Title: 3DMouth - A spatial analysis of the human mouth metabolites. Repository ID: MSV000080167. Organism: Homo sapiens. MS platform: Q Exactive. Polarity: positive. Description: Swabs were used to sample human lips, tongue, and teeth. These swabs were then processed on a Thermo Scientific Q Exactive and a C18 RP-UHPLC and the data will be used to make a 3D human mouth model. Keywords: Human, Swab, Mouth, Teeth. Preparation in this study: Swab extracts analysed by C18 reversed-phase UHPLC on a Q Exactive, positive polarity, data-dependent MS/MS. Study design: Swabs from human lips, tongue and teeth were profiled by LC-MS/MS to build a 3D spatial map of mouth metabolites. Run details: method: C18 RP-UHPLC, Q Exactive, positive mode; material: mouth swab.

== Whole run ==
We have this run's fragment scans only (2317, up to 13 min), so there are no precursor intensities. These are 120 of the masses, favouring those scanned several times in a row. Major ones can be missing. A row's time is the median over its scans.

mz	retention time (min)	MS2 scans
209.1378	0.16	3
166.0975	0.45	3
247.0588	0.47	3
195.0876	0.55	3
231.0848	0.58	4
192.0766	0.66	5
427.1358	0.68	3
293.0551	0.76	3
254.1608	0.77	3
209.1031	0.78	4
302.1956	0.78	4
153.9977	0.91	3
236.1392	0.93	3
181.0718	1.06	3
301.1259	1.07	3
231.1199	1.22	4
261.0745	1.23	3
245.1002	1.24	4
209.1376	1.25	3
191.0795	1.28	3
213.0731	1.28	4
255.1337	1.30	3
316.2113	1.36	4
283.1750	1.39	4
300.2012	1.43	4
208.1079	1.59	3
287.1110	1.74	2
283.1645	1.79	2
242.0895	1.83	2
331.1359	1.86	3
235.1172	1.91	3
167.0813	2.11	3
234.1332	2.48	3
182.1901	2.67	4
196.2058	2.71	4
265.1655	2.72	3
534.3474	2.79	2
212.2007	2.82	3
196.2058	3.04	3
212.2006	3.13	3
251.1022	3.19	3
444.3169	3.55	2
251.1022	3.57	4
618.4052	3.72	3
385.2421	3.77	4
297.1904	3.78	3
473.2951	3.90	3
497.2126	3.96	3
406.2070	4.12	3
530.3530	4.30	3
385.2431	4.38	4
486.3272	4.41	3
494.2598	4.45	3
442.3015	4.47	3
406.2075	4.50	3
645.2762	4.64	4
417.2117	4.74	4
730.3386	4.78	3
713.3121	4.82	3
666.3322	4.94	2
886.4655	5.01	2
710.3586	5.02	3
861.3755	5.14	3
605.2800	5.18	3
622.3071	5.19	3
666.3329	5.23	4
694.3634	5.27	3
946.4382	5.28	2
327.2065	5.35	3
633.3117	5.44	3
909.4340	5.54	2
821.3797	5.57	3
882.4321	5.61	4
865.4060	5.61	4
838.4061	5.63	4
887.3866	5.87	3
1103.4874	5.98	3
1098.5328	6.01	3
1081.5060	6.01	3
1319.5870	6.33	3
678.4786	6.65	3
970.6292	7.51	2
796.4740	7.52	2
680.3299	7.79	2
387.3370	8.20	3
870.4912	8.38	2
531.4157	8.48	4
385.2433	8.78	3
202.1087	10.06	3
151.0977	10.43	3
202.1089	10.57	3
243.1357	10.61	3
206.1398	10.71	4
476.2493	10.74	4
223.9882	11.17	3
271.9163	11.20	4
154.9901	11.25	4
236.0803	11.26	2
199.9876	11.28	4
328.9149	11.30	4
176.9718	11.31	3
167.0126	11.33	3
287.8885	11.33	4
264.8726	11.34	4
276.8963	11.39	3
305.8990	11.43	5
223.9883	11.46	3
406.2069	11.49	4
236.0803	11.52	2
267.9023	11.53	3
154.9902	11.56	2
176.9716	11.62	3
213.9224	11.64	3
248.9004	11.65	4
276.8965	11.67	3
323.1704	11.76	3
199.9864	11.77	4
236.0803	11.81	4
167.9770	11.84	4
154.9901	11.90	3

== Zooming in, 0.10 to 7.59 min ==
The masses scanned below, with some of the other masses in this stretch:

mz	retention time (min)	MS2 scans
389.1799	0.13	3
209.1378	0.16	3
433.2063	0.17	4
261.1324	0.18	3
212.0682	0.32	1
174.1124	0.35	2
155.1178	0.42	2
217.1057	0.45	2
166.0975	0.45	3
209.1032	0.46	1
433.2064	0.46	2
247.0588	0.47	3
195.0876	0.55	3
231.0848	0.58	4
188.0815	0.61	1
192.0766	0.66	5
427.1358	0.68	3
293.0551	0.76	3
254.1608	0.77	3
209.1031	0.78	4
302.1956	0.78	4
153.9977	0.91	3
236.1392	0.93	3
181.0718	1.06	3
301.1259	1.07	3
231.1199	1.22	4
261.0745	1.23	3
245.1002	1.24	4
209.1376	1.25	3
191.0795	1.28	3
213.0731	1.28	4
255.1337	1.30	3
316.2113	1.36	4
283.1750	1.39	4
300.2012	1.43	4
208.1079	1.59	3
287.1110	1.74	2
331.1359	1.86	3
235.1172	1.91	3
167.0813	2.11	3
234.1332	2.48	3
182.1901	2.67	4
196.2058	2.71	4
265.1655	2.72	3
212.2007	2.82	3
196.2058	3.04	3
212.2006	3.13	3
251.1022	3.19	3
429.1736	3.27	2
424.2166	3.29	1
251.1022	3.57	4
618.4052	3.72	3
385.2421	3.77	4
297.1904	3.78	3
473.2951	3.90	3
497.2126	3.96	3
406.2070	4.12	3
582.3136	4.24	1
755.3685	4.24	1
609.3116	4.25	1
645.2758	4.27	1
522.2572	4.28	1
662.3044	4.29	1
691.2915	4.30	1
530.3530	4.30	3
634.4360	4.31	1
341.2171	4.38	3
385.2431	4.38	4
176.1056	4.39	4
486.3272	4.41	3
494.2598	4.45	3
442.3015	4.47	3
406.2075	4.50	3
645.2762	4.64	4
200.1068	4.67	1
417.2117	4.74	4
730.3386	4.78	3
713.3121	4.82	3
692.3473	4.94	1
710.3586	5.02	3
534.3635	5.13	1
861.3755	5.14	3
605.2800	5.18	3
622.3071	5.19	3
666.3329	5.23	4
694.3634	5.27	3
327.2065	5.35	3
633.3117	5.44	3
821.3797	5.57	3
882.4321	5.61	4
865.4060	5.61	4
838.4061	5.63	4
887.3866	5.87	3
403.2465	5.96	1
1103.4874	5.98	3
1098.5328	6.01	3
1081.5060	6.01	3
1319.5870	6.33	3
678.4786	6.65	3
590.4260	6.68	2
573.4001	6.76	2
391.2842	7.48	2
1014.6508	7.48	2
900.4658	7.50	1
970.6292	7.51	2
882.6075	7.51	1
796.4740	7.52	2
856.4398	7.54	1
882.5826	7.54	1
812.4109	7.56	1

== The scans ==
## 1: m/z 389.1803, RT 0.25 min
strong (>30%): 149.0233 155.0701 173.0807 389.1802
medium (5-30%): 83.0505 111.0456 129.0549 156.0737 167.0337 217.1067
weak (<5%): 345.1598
Tentatively 1,4,7,14,17-pentaoxacyclotricosane-8,13,18,23-tetrone, O=C1CCCCC(=O)OCCOC(=O)CCCCC(=O)OCCOCCO1 (C18H28O9, [M+H]+). Estimated probability 0.65.
Possible structures for C18H28O9 [M+H]+ (probability):
  1,4,7,14,17-pentaoxacyclotricosane-8,13,18,23-tetrone, O=C1CCCCC(=O)OCCOC(=O)CCCCC(=O)OCCOCCO1 0.65
  none of these 0.35

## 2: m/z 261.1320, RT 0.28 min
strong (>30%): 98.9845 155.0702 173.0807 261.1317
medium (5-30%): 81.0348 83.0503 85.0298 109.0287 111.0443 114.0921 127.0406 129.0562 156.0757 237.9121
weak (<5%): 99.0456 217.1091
Ion formula probably C12H21O6+. This scan alone may not settle the call. Estimated probability 0.70.
Possible structures (probability):
  O=C(CCCCC(=O)OCCOCCO)OCCO as [M+H-H2O]+ 0.11
  1,4,7,10-tetraoxacyclohexadecane-11,16-dione, O=C1CCCCC(=O)OCCOCCOCCO1 as [M+H]+ 0.05
  none of these 0.84

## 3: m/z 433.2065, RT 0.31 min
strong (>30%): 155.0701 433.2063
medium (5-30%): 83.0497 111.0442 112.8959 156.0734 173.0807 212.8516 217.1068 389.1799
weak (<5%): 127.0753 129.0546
Tentatively 1,4,7,14,17,20-hexaoxacyclohexacosane-8,13,21,26-tetrone, O=C1CCCCC(=O)OCCOCCOC(=O)CCCCC(=O)OCCOCCO1 (C20H32O10, [M+H]+). Estimated probability 0.65.
Possible structures for C20H32O10 [M+H]+ (probability):
  1,4,7,14,17,20-hexaoxacyclohexacosane-8,13,21,26-tetrone, O=C1CCCCC(=O)OCCOCCOC(=O)CCCCC(=O)OCCOCCO1 0.65
  none of these 0.35

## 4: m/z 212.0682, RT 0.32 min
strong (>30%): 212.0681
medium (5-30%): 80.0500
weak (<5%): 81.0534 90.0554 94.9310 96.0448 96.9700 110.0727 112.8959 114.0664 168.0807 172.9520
Ion formula C8H15KNO3+; adduct and structure open. Another ion of the same compound would help confirm this. Estimated probability 0.93.

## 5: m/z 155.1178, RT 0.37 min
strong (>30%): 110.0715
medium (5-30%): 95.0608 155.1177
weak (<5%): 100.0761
Ion formula probably C8H15N2O+. Estimated probability 0.81.

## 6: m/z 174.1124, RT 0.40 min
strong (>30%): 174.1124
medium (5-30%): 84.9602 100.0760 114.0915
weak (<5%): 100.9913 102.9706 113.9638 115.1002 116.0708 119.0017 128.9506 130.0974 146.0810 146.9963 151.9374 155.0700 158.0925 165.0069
Neutral losses: C2H4 to 146.0810, C2H4O2 to 114.0915. C8H16NO3+; most likely C8H15NO3 as [M+H]+. No structure assigned. Estimated probability 0.87.

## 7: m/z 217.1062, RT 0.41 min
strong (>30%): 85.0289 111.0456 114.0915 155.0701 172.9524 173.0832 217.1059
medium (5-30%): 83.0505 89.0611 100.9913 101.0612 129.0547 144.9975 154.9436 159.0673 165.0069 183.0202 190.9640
Ion formula probably C9H14N4NaO+. This scan alone may not settle the call.

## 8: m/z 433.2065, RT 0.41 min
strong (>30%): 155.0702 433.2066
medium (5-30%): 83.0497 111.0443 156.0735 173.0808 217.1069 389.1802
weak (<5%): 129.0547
Tentatively 1,4,7,14,17,20-hexaoxacyclohexacosane-8,13,21,26-tetrone, O=C1CCCCC(=O)OCCOCCOC(=O)CCCCC(=O)OCCOCCO1 (C20H32O10, [M+H]+). Estimated probability 0.67. Likely class: Carboxylic acids and derivatives.
Possible structures for C20H32O10 [M+H]+ (probability):
  1,4,7,14,17,20-hexaoxacyclohexacosane-8,13,21,26-tetrone, O=C1CCCCC(=O)OCCOCCOC(=O)CCCCC(=O)OCCOCCO1 0.67
  none of these 0.33

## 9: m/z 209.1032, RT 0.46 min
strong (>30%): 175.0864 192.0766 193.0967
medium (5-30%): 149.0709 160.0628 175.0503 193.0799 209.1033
Neutral losses: NH3 to 192.0766. C9H13N4O2+; most likely C9H12N4O2 as [M+H]+. No structure assigned. Much of the strong signal is not assigned to this ion.

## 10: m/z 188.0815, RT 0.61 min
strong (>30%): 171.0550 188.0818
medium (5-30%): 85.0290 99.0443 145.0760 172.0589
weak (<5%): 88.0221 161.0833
C10H10N3O+; most likely C10H9N3O as [M+H]+. No structure assigned. Estimated probability 0.93.

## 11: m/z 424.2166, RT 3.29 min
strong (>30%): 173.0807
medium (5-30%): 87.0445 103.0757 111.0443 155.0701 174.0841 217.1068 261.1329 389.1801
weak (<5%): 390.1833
C18H34NO10+; most likely C18H30O10 as [M+NH4]+. No structure assigned. Estimated probability 0.98. Likely class: Carboxylic acids and derivatives.
Possible structures for C18H30O10 [M+NH4]+ (probability):
  O=C(O)CCCCC(=O)OCCOCCOCCOC(=O)CCCCC(=O)O 0.30
  O=C(CCCCC(=O)OCCOC(=O)CCCCC(=O)OCCO)OCCO 0.05
  O=C(O)CCCCC(=O)OCCOCCOC(=O)CCCCC(=O)OCCO (in silico) 0.03
  none of these 0.62

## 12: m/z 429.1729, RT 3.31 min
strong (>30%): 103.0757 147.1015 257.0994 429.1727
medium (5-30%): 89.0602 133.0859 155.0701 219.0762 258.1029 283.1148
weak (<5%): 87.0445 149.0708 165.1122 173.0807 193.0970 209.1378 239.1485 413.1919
Appears at about the same time as scan 11, and the two masses fit one molecule, C18H30O10, as [M+NH4]+ there and [M+Na]+ here. So this ion is probably C18H30NaO10+.

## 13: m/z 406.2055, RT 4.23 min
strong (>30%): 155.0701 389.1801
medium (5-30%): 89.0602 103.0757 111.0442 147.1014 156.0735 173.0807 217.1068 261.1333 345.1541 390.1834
Neutral losses: NH3 to 389.1801. [M+NH4]+ of C18H28O9; a weak lead is 1,4,7,14,17-pentaoxacyclotricosane-8,13,18,23-tetrone, O=C1CCCCC(=O)OCCOC(=O)CCCCC(=O)OCCOCCO1 or something close to it. Estimated probability 0.51.
Possible structures for C18H28O9 [M+NH4]+ (probability):
  1,4,7,14,17-pentaoxacyclotricosane-8,13,18,23-tetrone, O=C1CCCCC(=O)OCCOC(=O)CCCCC(=O)OCCOCCO1 0.36
  none of these 0.64

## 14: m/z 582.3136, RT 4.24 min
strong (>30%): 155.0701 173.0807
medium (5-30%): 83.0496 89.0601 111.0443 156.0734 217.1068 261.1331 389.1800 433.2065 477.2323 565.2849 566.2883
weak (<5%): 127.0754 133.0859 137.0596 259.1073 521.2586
Neutral losses: NH3 to 565.2849. Ion formula probably C26H48NO13+. Estimated probability 0.54.

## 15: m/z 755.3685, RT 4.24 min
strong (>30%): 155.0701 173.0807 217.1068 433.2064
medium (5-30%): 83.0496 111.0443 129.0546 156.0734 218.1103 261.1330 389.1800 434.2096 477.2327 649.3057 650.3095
C34H59O18+; most likely C34H58O18 as [M+H]+. No structure assigned. Estimated probability 0.72.

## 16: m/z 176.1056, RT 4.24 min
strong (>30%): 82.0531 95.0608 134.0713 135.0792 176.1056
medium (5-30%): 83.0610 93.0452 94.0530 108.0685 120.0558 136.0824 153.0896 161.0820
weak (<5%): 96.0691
No annotation.

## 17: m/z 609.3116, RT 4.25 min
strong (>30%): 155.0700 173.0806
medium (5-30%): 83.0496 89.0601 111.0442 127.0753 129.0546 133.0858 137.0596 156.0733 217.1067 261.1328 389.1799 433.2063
Ion formula probably C28H49O14+. Estimated probability 0.85.

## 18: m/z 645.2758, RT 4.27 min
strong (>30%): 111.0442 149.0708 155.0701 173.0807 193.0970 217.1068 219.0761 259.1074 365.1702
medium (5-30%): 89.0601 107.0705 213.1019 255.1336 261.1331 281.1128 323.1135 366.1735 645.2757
Ion formula probably C28H46NaO15+. Another ion of the same compound would help confirm this. Estimated probability 0.51.

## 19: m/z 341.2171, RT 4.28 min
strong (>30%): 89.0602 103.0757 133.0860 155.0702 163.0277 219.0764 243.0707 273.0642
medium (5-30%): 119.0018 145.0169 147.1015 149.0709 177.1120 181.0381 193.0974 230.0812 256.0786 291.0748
[M+H]+ of C15H32O8; a weak lead is COCCOCCOCCOCCOCCOCCOCCO or something close to it. Estimated probability 0.51. Likely class: Organooxygen compounds.
Possible structures for C15H32O8 [M+H]+ (probability):
  COCCOCCOCCOCCOCCOCCOCCO 0.27
  none of these 0.73

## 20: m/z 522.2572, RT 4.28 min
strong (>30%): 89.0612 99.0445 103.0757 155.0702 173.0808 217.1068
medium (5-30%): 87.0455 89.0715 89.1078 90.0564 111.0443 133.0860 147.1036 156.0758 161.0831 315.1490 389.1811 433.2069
Ion formula probably C23H40NO12+. This scan alone may not settle the call. Estimated probability 0.57.

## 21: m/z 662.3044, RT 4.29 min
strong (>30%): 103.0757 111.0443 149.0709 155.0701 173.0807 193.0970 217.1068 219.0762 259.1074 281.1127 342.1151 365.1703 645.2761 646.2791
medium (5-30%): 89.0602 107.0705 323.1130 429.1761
Neutral losses: NH3 to 645.2761. Ion formula probably C31H44N5O11+. Estimated probability 0.63.

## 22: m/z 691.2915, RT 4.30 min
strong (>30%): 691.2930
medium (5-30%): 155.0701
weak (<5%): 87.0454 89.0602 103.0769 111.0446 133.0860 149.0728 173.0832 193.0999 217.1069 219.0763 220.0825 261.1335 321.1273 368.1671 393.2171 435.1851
Ion formula probably C30H52KO15+. Another ion of the same compound would help confirm this. Estimated probability 0.87.

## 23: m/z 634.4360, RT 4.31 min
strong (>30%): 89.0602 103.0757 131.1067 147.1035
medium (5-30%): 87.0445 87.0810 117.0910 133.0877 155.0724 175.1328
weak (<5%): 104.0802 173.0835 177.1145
Ion formula probably C29H64NO13+. Estimated probability 0.88. Likely class: Organooxygen compounds.

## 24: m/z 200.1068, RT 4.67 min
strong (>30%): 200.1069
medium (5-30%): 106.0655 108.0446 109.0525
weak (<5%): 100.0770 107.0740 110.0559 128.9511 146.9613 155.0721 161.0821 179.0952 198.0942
C13H14NO+; most likely C13H13NO as [M+H]+. No structure assigned. Estimated probability 1.00.

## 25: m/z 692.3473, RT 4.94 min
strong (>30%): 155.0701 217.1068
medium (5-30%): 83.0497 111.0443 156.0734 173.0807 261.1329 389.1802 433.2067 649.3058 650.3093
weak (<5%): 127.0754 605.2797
Ion formula C32H54NO15+; adduct and structure open. Another ion of the same compound would help confirm this. Estimated probability 0.93.

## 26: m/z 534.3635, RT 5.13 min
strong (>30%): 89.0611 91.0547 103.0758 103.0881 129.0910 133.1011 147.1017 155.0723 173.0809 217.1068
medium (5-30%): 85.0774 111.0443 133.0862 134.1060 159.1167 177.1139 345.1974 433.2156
Ion formula C27H52NO9+; adduct and structure open. Estimated probability 0.94.

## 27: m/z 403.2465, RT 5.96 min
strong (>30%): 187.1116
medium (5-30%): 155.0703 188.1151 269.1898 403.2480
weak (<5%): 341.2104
C24H35O5+; most likely C24H34O5 as [M+H]+. No structure assigned. Estimated probability 0.94. Likely class: Prenol lipids.
Possible structures for C24H34O5 [M+H]+ (probability):
  CC(C)c1ccc2c(c1)C(=O)CC1C(C)(C(=O)OCCOCCO)CCCC21C (in silico) 0.18
  none of these 0.82

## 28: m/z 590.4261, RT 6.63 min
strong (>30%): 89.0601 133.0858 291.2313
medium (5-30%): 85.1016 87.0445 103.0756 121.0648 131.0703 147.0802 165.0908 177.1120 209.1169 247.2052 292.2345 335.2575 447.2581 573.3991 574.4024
Neutral losses: NH3 to 573.3991. [M+NH4]+ of C31H56O9; a weak lead is CCCCCCCCCc1ccc(OCCOCCOCCOCCOCCOCCOCCOCCO)cc1 or something close to it. Estimated probability 0.52. Likely class: Phenol ethers.
Possible structures for C31H56O9 [M+NH4]+ (probability):
  CCCCCCCCCc1ccc(OCCOCCOCCOCCOCCOCCOCCOCCO)cc1 0.30
  CCCCCCC(C)(C)c1ccc(OCCOCCOCCOCCOCCOCCOCCOCCO)cc1 0.20
  none of these 0.50

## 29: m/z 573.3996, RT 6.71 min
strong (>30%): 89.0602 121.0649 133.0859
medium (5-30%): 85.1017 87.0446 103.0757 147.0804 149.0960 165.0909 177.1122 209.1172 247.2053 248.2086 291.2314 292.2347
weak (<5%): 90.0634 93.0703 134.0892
Comes out with scan 28, and the two masses fit one molecule, C31H56O9, as [M+NH4]+ there and [M+H]+ here. So this ion is probably C31H57O9+.

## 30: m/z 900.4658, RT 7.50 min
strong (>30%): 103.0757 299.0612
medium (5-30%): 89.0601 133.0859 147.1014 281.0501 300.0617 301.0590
Reads as siloxane background ion. Estimated probability 0.95.

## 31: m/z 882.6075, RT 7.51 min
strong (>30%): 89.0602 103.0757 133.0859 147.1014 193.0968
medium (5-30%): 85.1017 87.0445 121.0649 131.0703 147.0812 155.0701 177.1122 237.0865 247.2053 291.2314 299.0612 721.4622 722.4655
By mass alone: 89.0602 C4H9O2+, 87.0445 C4H7O2+, 85.1017 C6H13+. Often a marker: 89.0602 (polyethylene glycol unit); isomers are possible.

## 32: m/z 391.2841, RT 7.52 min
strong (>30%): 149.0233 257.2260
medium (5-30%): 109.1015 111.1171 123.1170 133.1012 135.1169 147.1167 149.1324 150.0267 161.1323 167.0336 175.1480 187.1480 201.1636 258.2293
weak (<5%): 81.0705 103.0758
[M+H]+ of C24H38O4; a weak lead is CC(C)C1=CC2=CCC3C(C)(C(=O)OCCOCCO)CCCC3(C)C2CC1 or something close to it. Estimated probability 0.51.
Possible structures for C24H38O4 [M+H]+ (probability):
  CC(C)C1=CC2=CCC3C(C)(C(=O)OCCOCCO)CCCC3(C)C2CC1 0.38
  COCC(O)COC(=O)C1(C)CCCC2(C)C3CCC(C(C)C)=CC3=CCC12 0.05
  C=CC1(C)CCC2C(=CCC3C(C)(C(=O)OCCOCCO)CCCC23C)C1 (in silico) 0.03
  none of these 0.54

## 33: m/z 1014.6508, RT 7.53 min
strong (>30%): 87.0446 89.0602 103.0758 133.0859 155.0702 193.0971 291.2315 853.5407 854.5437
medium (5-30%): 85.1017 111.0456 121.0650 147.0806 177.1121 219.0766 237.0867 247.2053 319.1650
By mass alone: 111.0456 C6H7O2+, 89.0602 C4H9O2+, 87.0446 C4H7O2+, 85.1017 C6H13+. Often a marker: 89.0602 (polyethylene glycol unit); isomers are possible.

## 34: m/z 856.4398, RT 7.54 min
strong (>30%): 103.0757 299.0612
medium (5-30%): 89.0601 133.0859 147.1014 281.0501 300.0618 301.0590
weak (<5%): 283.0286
Reads as siloxane background ion. Estimated probability 0.95.

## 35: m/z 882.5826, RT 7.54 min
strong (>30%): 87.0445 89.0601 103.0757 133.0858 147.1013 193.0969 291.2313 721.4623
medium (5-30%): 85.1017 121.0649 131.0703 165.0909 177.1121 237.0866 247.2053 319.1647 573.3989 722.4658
Ion formula probably C44H84NO16+. Estimated probability 0.69.

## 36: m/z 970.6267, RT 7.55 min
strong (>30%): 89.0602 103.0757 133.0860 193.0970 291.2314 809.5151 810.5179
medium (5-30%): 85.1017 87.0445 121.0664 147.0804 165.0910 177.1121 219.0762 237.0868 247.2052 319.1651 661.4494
By mass alone: 89.0602 C4H9O2+, 87.0445 C4H7O2+, 85.1017 C6H13+. Often a marker: 89.0602 (polyethylene glycol unit); isomers are possible.

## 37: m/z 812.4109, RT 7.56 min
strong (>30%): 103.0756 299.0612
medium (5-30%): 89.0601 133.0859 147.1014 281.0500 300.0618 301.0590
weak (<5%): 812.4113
Reads as siloxane background ion. Estimated probability 0.95.

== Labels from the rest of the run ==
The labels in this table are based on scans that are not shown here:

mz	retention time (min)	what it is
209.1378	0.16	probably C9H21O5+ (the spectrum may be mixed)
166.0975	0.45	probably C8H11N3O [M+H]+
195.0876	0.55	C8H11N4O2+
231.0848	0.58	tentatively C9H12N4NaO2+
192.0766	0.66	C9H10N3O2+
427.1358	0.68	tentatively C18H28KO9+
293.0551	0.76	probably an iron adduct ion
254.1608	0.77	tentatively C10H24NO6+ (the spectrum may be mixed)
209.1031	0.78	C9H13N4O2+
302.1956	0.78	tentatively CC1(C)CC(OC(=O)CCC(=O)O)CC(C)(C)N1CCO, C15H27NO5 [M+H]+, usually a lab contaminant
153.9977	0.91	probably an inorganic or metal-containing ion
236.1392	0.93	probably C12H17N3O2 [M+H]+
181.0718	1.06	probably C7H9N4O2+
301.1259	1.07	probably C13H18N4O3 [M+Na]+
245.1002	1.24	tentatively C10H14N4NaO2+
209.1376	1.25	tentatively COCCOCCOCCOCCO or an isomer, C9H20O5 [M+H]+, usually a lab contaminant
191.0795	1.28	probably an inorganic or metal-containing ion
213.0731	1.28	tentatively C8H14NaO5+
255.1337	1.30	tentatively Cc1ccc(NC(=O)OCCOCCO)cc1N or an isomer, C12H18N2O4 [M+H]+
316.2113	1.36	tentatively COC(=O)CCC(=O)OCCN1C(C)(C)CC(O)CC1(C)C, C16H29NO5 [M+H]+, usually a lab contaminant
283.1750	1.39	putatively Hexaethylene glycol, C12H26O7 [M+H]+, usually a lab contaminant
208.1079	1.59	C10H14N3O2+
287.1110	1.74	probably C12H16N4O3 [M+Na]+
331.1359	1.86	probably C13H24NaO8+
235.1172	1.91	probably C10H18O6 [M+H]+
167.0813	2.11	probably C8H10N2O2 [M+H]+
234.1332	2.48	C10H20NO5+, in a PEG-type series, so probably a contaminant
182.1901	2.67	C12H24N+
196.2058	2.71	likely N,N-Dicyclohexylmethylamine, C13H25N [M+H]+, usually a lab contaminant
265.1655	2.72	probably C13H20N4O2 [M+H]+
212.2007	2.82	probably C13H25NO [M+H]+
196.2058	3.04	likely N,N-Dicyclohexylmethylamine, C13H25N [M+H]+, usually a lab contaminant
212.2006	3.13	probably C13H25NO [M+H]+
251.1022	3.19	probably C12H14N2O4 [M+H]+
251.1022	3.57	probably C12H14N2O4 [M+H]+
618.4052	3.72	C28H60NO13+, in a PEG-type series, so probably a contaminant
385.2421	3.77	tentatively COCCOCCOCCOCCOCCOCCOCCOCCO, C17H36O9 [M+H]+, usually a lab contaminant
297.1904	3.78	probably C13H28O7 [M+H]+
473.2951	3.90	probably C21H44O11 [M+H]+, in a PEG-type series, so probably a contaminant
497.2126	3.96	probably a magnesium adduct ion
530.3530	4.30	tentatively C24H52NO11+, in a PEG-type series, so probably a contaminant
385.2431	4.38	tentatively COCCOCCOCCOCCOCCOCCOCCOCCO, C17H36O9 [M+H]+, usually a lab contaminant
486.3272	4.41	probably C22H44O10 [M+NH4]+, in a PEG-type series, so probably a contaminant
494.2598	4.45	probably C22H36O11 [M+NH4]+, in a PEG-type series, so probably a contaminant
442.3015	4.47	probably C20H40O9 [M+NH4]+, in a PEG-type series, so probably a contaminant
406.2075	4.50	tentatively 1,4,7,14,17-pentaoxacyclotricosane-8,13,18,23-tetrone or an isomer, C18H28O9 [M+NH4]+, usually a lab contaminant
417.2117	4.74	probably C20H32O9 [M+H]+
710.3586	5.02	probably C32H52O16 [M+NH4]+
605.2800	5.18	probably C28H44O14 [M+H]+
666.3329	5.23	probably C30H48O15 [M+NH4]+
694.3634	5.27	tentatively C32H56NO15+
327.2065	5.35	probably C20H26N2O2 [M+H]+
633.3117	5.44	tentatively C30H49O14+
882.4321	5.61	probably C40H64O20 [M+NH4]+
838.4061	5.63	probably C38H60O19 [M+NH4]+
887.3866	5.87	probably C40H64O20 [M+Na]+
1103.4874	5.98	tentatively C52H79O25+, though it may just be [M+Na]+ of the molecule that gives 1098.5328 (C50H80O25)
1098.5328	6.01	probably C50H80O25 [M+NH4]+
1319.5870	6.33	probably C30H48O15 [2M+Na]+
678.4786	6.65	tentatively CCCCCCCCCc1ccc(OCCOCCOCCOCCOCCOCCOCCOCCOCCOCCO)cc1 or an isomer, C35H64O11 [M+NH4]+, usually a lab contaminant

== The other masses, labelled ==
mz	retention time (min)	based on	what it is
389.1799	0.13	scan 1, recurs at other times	tentatively 1,4,7,14,17-pentaoxacyclotricosane-8,13,18,23-tetrone, C18H28O9 [M+H]+, usually a lab contaminant (perhaps background, or a peak's tail)
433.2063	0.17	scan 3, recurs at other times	tentatively 1,4,7,14,17,20-hexaoxacyclohexacosane-8,13,21,26-tetrone, C20H32O10 [M+H]+, usually a lab contaminant (perhaps background, or a peak's tail)
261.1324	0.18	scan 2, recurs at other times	tentatively C12H21O6+ (perhaps background, or a peak's tail)
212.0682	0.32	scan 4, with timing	probably [M+K]+ of the molecule that gives 174.1124 (C8H15NO3)
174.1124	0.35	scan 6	probably C8H15NO3 [M+H]+
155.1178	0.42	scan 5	tentatively C8H15N2O+
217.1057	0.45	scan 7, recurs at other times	tentatively C9H14N4NaO+ (perhaps background, or a peak's tail)
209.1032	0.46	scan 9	probably C9H12N4O2 [M+H]+ (the spectrum may be mixed)
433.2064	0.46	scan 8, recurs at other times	tentatively 1,4,7,14,17,20-hexaoxacyclohexacosane-8,13,21,26-tetrone, C20H32O10 [M+H]+, usually a lab contaminant (perhaps background, or a peak's tail)
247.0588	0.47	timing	probably [M+K]+ of the molecule that gives 209.1032 (C9H12N4O2)
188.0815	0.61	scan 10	probably C10H9N3O [M+H]+
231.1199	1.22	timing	probably [M+Na]+ of the molecule that gives 209.1376 (tentatively COCCOCCOCCOCCO or an isomer), usually a lab contaminant
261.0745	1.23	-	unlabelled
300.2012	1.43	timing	probably [M+NH4]+ of the molecule that gives 283.1750 (putatively Hexaethylene glycol), usually a lab contaminant
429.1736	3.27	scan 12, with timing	probably [M+Na]+ of the molecule that gives 424.2166 (C18H30O10)
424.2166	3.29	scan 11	probably C18H30O10 [M+NH4]+
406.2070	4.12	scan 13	tentatively 1,4,7,14,17-pentaoxacyclotricosane-8,13,18,23-tetrone or an isomer, C18H28O9 [M+NH4]+, usually a lab contaminant
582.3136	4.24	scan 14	tentatively C26H48NO13+, in a PEG-type series, so probably a contaminant
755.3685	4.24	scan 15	probably C34H58O18 [M+H]+
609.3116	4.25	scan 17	tentatively C28H49O14+, in a PEG-type series, so probably a contaminant
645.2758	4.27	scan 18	tentatively C28H46NaO15+
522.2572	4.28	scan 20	tentatively C23H40NO12+
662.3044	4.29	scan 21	tentatively C31H44N5O11+
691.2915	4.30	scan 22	tentatively C30H52KO15+
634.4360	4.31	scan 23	tentatively C29H64NO13+
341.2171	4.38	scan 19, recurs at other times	tentatively COCCOCCOCCOCCOCCOCCOCCO or an isomer, C15H32O8 [M+H]+, usually a lab contaminant (perhaps background, or a peak's tail)
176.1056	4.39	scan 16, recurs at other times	unlabelled (perhaps background, or a peak's tail)
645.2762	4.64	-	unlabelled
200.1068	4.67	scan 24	probably C13H13NO [M+H]+
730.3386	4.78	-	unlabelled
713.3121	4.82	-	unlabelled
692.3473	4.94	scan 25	probably C32H54NO15+
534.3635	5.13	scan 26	C27H52NO9+
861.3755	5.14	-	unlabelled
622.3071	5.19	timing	probably [M+NH4]+ of the molecule that gives 605.2800 (C28H44O14)
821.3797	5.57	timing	probably [M+H]+ of the molecule that gives 838.4061 (C38H60O19)
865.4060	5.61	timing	probably [M+H]+ of the molecule that gives 882.4321 (C40H64O20)
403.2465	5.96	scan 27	probably C24H34O5 [M+H]+
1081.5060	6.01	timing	probably [M+H]+ of the molecule that gives 1098.5328 (C50H80O25)
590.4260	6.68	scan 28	tentatively CCCCCCCCCc1ccc(OCCOCCOCCOCCOCCOCCOCCOCCO)cc1 or an isomer, C31H56O9 [M+NH4]+, usually a lab contaminant
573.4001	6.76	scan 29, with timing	probably [M+H]+ of the molecule that gives 590.4260 (tentatively CCCCCCCCCc1ccc(OCCOCCOCCOCCOCCOCCOCCOCCO)cc1 or an isomer), usually a lab contaminant
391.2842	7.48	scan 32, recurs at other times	tentatively CC(C)C1=CC2=CCC3C(C)(C(=O)OCCOCCO)CCCC3(C)C2CC1 or an isomer, C24H38O4 [M+H]+ (perhaps background, or a peak's tail)
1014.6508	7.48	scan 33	unlabelled
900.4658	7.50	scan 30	probably a siloxane background ion, in a PEG-type series, so probably a contaminant
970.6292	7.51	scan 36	unlabelled
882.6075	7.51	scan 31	unlabelled
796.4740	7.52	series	likely an ethoxylated polymer, one of a series with steps of C2H4O
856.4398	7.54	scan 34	probably a siloxane background ion, in a PEG-type series, so probably a contaminant
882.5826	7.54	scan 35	tentatively C44H84NO16+
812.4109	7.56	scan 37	probably a siloxane background ion, in a PEG-type series, so probably a contaminant

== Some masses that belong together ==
- At 0.35 min, 2 masses probably come from one molecule, C8H15NO3: 174.1124 [M+H]+ and 212.0682 [M+K]+.
- At 0.46 min, 2 masses probably come from one molecule, C9H12N4O2: 209.1032 [M+H]+ and 247.0588 [M+K]+.
- At 1.25 min, 2 masses probably come from one molecule, tentatively COCCOCCOCCOCCO or an isomer (C9H20O5), usually a lab contaminant: 209.1376 [M+H]+ and 231.1199 [M+Na]+.
- At 1.39 min, 2 masses probably come from one molecule, putatively Hexaethylene glycol (C12H26O7), usually a lab contaminant: 283.1750 [M+H]+ and 300.2012 [M+NH4]+.
- At 3.29 min, 2 masses probably come from one molecule, C18H30O10: 424.2166 [M+NH4]+ and 429.1736 [M+Na]+.
- At 5.18 min, 2 masses probably come from one molecule, C28H44O14: 605.2800 [M+H]+ and 622.3071 [M+NH4]+.
- At 5.61 min, 2 masses probably come from one molecule, C40H64O20: 882.4321 [M+NH4]+ and 865.4060 [M+H]+.
- At 5.63 min, 2 masses probably come from one molecule, C38H60O19: 838.4061 [M+NH4]+ and 821.3797 [M+H]+.
- At 6.01 min, 2 masses probably come from one molecule, C50H80O25: 1098.5328 [M+NH4]+ and 1081.5060 [M+H]+.
- At 6.68 min, 2 masses probably come from one molecule, tentatively CCCCCCCCCc1ccc(OCCOCCOCCOCCOCCOCCOCCOCCO)cc1 or an isomer (C31H56O9), usually a lab contaminant: 590.4260 [M+NH4]+ and 573.4001 [M+H]+.